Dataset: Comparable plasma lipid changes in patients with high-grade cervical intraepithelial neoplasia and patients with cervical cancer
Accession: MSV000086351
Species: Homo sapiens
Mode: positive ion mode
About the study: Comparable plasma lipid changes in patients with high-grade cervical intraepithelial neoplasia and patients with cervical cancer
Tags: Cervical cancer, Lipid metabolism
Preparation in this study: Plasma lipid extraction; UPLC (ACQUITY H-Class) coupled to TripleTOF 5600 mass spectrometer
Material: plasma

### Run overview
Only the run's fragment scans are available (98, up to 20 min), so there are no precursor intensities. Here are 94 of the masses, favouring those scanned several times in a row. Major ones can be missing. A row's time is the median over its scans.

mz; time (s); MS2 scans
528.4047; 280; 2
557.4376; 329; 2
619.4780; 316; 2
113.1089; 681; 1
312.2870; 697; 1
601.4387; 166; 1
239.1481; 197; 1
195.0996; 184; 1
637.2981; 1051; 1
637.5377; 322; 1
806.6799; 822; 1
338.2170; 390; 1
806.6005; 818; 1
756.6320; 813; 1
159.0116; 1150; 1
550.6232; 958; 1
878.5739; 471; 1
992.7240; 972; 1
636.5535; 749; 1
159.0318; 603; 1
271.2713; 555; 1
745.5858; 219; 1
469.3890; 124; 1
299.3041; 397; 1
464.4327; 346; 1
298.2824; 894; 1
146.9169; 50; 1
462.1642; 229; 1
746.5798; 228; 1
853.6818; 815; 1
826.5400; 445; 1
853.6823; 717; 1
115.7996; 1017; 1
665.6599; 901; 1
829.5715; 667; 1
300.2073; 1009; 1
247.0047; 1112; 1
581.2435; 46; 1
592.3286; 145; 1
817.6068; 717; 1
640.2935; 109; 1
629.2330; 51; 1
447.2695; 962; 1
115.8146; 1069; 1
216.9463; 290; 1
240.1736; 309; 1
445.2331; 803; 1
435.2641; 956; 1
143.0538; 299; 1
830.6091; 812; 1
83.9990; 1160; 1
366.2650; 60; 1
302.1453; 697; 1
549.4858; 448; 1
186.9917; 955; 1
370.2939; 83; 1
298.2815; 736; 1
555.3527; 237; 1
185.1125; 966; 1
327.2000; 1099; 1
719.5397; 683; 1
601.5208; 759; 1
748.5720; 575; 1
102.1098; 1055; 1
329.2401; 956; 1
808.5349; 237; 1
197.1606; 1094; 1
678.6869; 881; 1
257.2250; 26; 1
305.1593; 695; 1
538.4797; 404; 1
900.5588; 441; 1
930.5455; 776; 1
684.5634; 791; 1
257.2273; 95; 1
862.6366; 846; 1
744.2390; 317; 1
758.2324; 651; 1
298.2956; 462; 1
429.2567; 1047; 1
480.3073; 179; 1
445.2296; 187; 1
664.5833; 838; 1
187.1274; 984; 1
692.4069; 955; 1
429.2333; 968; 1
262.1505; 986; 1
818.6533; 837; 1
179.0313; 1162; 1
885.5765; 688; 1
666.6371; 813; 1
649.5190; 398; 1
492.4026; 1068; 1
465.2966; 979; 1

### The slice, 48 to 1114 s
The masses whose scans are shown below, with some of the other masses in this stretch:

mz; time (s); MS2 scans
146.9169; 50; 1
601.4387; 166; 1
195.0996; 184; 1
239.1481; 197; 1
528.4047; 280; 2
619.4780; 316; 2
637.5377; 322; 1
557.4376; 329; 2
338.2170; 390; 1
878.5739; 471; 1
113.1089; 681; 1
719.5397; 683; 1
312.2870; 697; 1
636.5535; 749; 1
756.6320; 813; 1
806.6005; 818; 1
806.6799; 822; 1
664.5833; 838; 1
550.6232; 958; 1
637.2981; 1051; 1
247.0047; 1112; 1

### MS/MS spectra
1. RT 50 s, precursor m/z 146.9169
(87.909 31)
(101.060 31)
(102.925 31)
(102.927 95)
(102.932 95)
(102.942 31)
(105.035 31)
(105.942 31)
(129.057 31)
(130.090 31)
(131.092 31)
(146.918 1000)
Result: Reads as inorganic or metal-containing ion. (p = 0.65)

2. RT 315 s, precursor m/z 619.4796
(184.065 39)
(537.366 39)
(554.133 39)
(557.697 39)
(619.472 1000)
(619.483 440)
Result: C33H68N2O6P+; most likely C33H67N2O6P as [M+H]+. No structure assigned.

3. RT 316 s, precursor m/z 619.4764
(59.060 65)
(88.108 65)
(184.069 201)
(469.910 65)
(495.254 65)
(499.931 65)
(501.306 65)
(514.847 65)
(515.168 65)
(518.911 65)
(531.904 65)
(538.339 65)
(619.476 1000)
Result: Tentative composition C33H68N2O6P+.

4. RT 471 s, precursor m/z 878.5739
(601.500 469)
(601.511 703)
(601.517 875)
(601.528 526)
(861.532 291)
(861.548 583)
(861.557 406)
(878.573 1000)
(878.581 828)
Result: Tentative composition C50H82NNaO8P+. Another ion of the same compound would help confirm this. (p = 0.54).
Annotated peaks:
- 861.548 C50H79NaO8P+ (NH3 lost)
- 878.573 C50H82NNaO8P+ (precursor)

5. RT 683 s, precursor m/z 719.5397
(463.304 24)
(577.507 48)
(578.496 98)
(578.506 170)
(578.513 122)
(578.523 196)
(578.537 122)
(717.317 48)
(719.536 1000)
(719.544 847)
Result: Tentatively the lipid PE 34:1 (C39H76NO8P, [M+H]+). The selected precursor is its M+1 isotope peak. (p = 0.70)

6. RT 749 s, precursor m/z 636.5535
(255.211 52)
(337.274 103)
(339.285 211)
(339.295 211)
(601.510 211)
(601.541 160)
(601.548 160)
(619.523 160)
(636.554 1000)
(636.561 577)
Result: Composition C39H74NO5+; not identified further. (p = 1.00). Class: Glycerolipids.
Annotated peaks:
- 255.211 C19H27+
- 337.274 C21H37O3+
- 636.554 C39H74NO5+ (precursor)
- 636.561 C39H74NO5+ (precursor)

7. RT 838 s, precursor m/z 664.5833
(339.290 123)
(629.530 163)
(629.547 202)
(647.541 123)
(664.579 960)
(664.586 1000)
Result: Tentative composition C41H78NO5+. This scan alone may not settle the call. (p = 0.65).
Annotated peaks:
- 339.290 C21H39O3+
- 629.547 C41H73O4+ (H2O + NH3 lost)
- 664.586 C41H78NO5+ (precursor)

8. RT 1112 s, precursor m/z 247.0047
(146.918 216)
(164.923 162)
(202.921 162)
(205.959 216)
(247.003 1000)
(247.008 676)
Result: Reads as inorganic or metal-containing ion. (p = 0.65)

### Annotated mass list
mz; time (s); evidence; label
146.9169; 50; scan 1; probably an inorganic or metal-containing ion
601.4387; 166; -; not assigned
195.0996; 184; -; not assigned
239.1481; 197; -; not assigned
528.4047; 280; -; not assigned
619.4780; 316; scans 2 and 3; probably C33H67N2O6P [M+H]+
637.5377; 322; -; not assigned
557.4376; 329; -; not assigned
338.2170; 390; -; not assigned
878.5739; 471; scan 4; tentatively C50H82NNaO8P+
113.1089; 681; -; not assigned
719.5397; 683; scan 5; perhaps an isotope peak of C39H77NO8P+
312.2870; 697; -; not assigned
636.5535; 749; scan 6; C39H74NO5+
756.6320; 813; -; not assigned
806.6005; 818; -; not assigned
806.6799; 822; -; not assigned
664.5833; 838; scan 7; tentatively C41H78NO5+
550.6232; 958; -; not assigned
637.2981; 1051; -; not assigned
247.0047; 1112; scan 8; probably an inorganic or metal-containing ion